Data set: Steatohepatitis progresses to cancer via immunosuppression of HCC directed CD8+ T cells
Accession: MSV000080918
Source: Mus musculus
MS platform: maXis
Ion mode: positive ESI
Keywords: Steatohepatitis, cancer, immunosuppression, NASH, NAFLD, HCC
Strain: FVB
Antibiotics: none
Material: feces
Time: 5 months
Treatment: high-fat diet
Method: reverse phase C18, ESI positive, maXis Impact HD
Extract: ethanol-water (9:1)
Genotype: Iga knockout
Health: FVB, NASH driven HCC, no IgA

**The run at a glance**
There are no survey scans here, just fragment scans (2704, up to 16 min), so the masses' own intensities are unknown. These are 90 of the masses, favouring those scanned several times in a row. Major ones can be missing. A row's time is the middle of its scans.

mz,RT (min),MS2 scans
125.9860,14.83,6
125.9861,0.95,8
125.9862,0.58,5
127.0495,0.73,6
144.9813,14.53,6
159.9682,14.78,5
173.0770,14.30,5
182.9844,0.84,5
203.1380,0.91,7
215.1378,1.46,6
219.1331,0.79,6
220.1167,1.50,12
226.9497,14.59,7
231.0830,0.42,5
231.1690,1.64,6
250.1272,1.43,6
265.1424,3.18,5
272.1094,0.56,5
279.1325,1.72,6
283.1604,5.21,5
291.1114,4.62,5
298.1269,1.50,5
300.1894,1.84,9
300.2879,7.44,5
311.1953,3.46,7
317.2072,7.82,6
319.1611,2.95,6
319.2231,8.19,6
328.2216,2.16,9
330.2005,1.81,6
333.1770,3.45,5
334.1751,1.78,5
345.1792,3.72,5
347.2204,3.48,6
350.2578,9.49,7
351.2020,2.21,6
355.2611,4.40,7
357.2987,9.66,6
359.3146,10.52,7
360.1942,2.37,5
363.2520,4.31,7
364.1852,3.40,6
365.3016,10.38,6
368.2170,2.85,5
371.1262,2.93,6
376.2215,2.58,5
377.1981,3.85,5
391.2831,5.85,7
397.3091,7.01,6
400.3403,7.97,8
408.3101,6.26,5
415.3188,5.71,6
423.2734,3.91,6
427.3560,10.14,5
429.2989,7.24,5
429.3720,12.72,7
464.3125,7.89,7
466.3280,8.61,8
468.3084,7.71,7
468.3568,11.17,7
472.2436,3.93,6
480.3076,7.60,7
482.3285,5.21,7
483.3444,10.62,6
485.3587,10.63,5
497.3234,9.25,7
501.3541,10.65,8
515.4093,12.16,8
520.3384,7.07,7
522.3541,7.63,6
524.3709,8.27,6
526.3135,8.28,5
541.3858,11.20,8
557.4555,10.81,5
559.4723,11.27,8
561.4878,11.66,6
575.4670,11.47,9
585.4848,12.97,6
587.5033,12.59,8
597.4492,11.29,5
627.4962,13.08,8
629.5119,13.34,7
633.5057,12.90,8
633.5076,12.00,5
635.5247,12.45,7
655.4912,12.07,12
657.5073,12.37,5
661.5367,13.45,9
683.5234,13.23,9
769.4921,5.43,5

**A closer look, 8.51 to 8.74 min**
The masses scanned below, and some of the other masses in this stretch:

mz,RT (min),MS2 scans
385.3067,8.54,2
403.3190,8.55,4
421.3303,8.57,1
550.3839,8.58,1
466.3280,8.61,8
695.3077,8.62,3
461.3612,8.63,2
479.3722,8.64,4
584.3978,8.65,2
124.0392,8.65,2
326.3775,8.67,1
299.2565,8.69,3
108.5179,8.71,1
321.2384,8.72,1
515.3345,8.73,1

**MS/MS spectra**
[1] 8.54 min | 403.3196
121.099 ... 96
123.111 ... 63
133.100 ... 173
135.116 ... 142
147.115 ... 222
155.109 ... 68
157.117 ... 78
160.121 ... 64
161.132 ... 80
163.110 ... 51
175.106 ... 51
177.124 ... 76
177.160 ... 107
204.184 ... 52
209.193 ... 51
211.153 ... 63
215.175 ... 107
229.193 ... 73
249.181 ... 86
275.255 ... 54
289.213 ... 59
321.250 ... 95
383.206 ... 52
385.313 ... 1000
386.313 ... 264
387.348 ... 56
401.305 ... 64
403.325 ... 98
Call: The ion is C26H43O3+. This scan alone may not settle the call.

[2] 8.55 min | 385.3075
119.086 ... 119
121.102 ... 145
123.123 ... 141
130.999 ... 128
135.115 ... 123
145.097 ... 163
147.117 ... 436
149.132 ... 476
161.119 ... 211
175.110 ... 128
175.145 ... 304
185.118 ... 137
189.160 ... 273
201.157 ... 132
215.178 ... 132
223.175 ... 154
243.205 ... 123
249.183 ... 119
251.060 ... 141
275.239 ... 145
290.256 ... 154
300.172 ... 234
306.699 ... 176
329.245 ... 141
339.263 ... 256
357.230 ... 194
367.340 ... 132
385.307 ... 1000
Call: The ion is C26H41O2+. This scan alone may not settle the call. Some main peaks are unassigned, so the spectrum may be mixed.

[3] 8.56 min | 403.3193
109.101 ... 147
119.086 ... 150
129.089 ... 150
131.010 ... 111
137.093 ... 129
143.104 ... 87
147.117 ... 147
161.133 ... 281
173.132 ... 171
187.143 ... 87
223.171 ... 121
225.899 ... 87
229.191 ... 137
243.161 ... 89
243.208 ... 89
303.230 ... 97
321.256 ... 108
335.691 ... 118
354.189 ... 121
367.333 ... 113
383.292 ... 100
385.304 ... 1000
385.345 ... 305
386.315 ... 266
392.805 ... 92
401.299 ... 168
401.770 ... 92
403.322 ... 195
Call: The ion is C26H43O3+.

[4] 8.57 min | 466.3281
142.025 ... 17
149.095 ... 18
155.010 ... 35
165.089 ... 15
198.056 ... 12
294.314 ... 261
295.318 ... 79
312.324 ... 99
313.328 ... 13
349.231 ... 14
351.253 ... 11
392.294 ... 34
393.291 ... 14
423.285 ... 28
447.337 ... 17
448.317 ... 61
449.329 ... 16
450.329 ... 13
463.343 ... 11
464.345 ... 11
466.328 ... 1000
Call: Ion C23H49NO6P+, likely [M+H]+ of C23H48NO6P; structure open.
Peak formulas, by exact mass:
- 466.328: C23H49NO6P+ (precursor)
- 448.317: C23H47NO5P+
- 423.285: C21H44O6P+
- 392.294: C20H43NO4P+
- 312.324: C20H42NO+
- 294.314: C20H40N+
- 155.010: C3H8O5P+
- 149.095: C10H13O+
- 142.025: C2H9NO4P+
Structure candidates for C23H48NO6P [M+H]+, most likely first:
- CCCCCCCCC=CCCCCCCCCNCCOP(=O)(O)OCC(O)CO (in silico) 9%
- something else 91%

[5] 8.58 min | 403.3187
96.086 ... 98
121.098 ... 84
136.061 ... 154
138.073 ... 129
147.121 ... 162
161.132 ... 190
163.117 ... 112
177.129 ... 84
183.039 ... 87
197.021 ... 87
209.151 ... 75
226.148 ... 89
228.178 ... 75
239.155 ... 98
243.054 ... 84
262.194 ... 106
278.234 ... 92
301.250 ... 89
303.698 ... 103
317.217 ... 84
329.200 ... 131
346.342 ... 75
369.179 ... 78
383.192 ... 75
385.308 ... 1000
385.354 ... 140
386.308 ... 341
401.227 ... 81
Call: The ion is C26H43O3+.

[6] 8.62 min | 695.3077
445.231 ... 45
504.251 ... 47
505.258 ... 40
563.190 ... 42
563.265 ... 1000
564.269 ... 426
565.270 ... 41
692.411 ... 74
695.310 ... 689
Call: Ion C39H43N4O8+, likely [M+H]+ of C39H42N4O8; structure open.
Peak formulas, by exact mass:
- 695.310: C39H43N4O8+ (precursor)
- 563.265: C34H35N4O4+
- 563.190: C32H27N4O6+
- 504.251: C34H34NO3+
Structure candidates for C39H42N4O8 [M+H]+, most likely first:
- C=Cc1c(C)c2cc3[nH]c(cc4nc(cc5nc(cc1[nH]2)C(C)=C5CCC(=O)OC1OC(CO)C(O)C1O)C(CCC(=O)O)=C4C)c(C)c3C=C 41%
- C=CC1=C(C)C2=CC3=NC(=CC4=NC(=CC5=NC(=CC1=N2)C(C)=C5CC)C(C)=C4CCC(=O)O)C(CCC(=O)OC1OCC(O)C(O)C1O)=C3C (in silico) 3%
- something else 56%

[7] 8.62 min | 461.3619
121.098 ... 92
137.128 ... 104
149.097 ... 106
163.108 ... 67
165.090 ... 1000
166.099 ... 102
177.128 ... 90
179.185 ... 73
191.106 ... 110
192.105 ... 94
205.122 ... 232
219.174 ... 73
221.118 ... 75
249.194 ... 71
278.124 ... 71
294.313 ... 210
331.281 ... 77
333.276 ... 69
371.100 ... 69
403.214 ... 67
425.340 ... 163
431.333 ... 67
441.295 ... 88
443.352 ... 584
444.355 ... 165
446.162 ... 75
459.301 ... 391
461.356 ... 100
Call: Best ion formula, uncertain: C29H49O4+.
Peak formulas, by exact mass:
- 461.356: C29H49O4+ (precursor)
- 443.352: C29H47O3+
- 425.340: C29H45O2+
- 333.276: C22H37O2+
- 331.281: C19H39O4+
- 221.118: C13H17O3+
- 219.174: C15H23O+
- 205.122: C13H17O2+
- 191.106: C12H15O2+
- 177.128: C12H17O+
- 166.099: C10H14O2+•
- 165.090: C10H13O2+
- 149.097: C10H13O+
Structure candidates for C29H48O4 [M+H]+, most likely first:
- 13'-carboxy-alpha-tocopherol, Cc1c(C)c2c(c(C)c1O)CCC(C)(CCCC(C)CCCC(C)CCCC(C)C(=O)O)O2 37%
- something else 63%

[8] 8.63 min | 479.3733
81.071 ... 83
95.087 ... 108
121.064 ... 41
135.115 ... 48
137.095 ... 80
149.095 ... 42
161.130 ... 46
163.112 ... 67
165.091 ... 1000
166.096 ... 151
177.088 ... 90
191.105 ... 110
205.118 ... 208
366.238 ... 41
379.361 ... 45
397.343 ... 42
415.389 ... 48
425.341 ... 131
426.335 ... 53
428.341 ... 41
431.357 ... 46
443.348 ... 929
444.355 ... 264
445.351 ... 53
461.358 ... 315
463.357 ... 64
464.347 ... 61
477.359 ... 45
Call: Ion C29H51O5+, likely [M+H]+ of C29H50O5; structure open. Likely class: Prenol lipids.
Peak formulas, by exact mass:
- 461.358: C29H49O4+
- 443.348: C29H47O3+
- 425.341: C29H45O2+
- 397.343: C28H45O+
- 191.105: C12H15O2+
- 165.091: C10H13O2+
- 163.112: C11H15O+
- 149.095: C10H13O+
- 137.095: C9H13O+
- 135.115: C10H15+
- 121.064: C8H9O+
Structure candidates for C29H50O5 [M+H]+, most likely first:
- Cc1c(C)c2c(c(C)c1O)CCC(C)(CCCC(C)CCCC(C)(O)CCC(O)C(C)(C)O)O2 20%
- Cc1c(C)c(O)c(CCC(C)(O)CCCC(C)CCCC(C)CCCC(C)C(=O)O)c(C)c1O (in silico) 5%
- something else 75%

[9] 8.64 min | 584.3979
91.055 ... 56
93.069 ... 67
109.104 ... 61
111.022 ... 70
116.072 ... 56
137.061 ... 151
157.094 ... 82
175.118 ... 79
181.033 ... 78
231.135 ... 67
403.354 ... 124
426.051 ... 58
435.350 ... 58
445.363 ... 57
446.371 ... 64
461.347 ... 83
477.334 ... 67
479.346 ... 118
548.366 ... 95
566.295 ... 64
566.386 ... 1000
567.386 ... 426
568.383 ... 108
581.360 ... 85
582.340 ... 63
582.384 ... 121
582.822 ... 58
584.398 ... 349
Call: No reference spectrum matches. No formula scored well. Precursor loses H2O to 566.386. By mass alone: 91.055 C7H7+.

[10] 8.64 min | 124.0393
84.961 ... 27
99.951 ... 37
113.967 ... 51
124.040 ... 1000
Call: Best ion formula, uncertain: C6H6NO2+. This scan alone may not settle the call.

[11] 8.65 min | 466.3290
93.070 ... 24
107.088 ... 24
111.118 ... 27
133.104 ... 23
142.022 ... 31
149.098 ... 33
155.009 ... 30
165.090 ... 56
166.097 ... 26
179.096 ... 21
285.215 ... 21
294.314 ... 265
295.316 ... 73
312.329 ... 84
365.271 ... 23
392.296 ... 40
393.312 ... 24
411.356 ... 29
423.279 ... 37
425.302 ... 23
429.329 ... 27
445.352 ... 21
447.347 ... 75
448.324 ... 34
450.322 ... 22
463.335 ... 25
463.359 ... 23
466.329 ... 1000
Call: Tentatively the lipid LPE O-18:1 (C23H48NO6P, [M+H]+).

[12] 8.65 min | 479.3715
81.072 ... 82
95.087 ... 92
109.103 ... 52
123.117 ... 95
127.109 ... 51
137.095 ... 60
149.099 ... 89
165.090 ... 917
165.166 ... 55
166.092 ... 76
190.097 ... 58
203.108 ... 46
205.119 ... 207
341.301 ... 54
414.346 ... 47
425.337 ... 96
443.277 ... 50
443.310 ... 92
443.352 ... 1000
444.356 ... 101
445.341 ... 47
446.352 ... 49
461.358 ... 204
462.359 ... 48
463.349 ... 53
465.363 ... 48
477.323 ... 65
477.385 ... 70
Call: The ion is C29H51O5+.
Peak formulas, by exact mass:
- 461.358: C29H49O4+
- 443.352: C29H47O3+
- 165.090: C10H13O2+
- 137.095: C9H13O+
- 123.117: C9H15+

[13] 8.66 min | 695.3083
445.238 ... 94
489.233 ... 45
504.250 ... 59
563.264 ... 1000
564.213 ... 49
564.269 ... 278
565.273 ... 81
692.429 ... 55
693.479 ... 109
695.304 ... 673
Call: Ion C39H43N4O8+, likely [M+H]+ of C39H42N4O8; structure open.
Peak formulas, by exact mass:
- 695.304: C39H43N4O8+ (precursor)
- 563.264: C34H35N4O4+
Structure candidates for C39H42N4O8 [M+H]+, most likely first:
- C=Cc1c(C)c2cc3[nH]c(cc4nc(cc5nc(cc1[nH]2)C(C)=C5CCC(=O)OC1OC(CO)C(O)C1O)C(CCC(=O)O)=C4C)c(C)c3C=C 41%
- C=CC1=C(C)C2=CC3=NC(=CC4=NC(=CC5=NC(=CC1=N2)C(C)=C5CC)C(C)=C4CCC(=O)O)C(CCC(=O)OC1OCC(O)C(O)C1O)=C3C (in silico) 3%
- something else 56%

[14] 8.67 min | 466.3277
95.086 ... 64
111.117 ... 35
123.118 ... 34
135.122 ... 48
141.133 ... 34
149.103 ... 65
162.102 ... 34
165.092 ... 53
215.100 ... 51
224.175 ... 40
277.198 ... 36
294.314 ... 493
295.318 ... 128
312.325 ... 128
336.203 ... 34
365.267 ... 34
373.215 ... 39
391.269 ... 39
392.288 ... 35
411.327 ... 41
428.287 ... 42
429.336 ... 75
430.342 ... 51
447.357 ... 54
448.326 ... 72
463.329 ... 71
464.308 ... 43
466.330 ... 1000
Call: The ion is C23H49NO6P+.
Peak formulas, by exact mass:
- 466.330: C23H49NO6P+ (precursor)
- 312.325: C20H42NO+
- 294.314: C20H40N+
- 165.092: C10H13O2+
- 111.117: C8H15+
- 95.086: C7H11+

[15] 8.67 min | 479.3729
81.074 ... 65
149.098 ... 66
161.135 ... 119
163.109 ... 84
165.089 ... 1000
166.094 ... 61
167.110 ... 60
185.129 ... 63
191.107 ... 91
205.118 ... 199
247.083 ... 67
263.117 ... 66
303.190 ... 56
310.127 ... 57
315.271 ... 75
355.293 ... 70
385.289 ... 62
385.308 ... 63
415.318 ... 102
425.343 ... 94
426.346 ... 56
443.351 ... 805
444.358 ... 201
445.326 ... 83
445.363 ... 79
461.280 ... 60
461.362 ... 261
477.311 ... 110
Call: Best ion formula, uncertain: C29H51O5+.
Peak formulas, by exact mass:
- 461.362: C29H49O4+
- 444.358: C29H48O3+•
- 443.351: C29H47O3+
- 415.318: C27H43O3+
- 385.308: C26H41O2+
- 191.107: C12H15O2+
- 165.089: C10H13O2+

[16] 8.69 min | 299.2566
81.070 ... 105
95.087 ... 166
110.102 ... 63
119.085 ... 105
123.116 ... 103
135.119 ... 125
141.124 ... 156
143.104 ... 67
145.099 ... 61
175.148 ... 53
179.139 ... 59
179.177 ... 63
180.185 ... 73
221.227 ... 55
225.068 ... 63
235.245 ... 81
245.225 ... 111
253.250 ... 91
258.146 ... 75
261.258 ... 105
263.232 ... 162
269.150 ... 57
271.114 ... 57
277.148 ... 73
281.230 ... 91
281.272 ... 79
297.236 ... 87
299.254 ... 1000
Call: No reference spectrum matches. No formula scored well. Precursor loses CH2O2 to 253.250, 3 H2O to 245.225. By mass alone: 81.070 C6H9+.

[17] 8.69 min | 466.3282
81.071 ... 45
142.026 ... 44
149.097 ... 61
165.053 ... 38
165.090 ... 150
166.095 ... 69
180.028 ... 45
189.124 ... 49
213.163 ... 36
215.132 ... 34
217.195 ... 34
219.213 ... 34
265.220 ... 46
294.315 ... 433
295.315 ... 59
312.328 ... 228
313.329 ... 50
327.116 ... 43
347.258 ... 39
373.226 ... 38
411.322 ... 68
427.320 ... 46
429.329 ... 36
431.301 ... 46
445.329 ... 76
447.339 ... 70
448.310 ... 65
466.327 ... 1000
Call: The ion is C23H49NO6P+.

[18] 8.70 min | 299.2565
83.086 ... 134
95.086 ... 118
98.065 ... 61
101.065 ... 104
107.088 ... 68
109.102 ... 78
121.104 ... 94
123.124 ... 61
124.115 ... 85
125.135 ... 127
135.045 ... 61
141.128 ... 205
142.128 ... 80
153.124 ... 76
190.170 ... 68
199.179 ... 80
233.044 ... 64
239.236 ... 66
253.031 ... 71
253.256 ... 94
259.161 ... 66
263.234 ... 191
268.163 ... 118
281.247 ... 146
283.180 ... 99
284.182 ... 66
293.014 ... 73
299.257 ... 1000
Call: The ion is C18H35O3+.

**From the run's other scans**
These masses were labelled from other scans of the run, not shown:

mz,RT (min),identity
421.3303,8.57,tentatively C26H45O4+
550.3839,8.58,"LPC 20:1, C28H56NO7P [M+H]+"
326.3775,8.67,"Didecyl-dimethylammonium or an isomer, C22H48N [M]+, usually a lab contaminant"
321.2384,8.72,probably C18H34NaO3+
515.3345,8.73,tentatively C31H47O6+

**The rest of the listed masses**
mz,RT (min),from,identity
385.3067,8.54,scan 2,probably C26H41O2+ (the spectrum may be mixed)
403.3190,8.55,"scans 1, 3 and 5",probably C26H43O3+
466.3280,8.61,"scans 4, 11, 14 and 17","tentatively LPE O-18:1, C23H48NO6P [M+H]+"
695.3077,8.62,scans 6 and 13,probably C39H42N4O8 [M+H]+
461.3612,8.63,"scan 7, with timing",probably [M+H-H2O]+ of the molecule that gives 479.3722 (C29H50O5)
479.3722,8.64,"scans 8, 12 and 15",probably C29H50O5 [M+H]+
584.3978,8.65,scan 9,no label
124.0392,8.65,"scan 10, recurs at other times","tentatively C6H6NO2+ (perhaps background, or a peak's tail)"
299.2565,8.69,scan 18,probably C18H35O3+
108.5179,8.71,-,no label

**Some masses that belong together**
- At 8.64 min, 2 masses probably come from one molecule, C29H50O5: 479.3722 [M+H]+ and 461.3612 [M+H-H2O]+.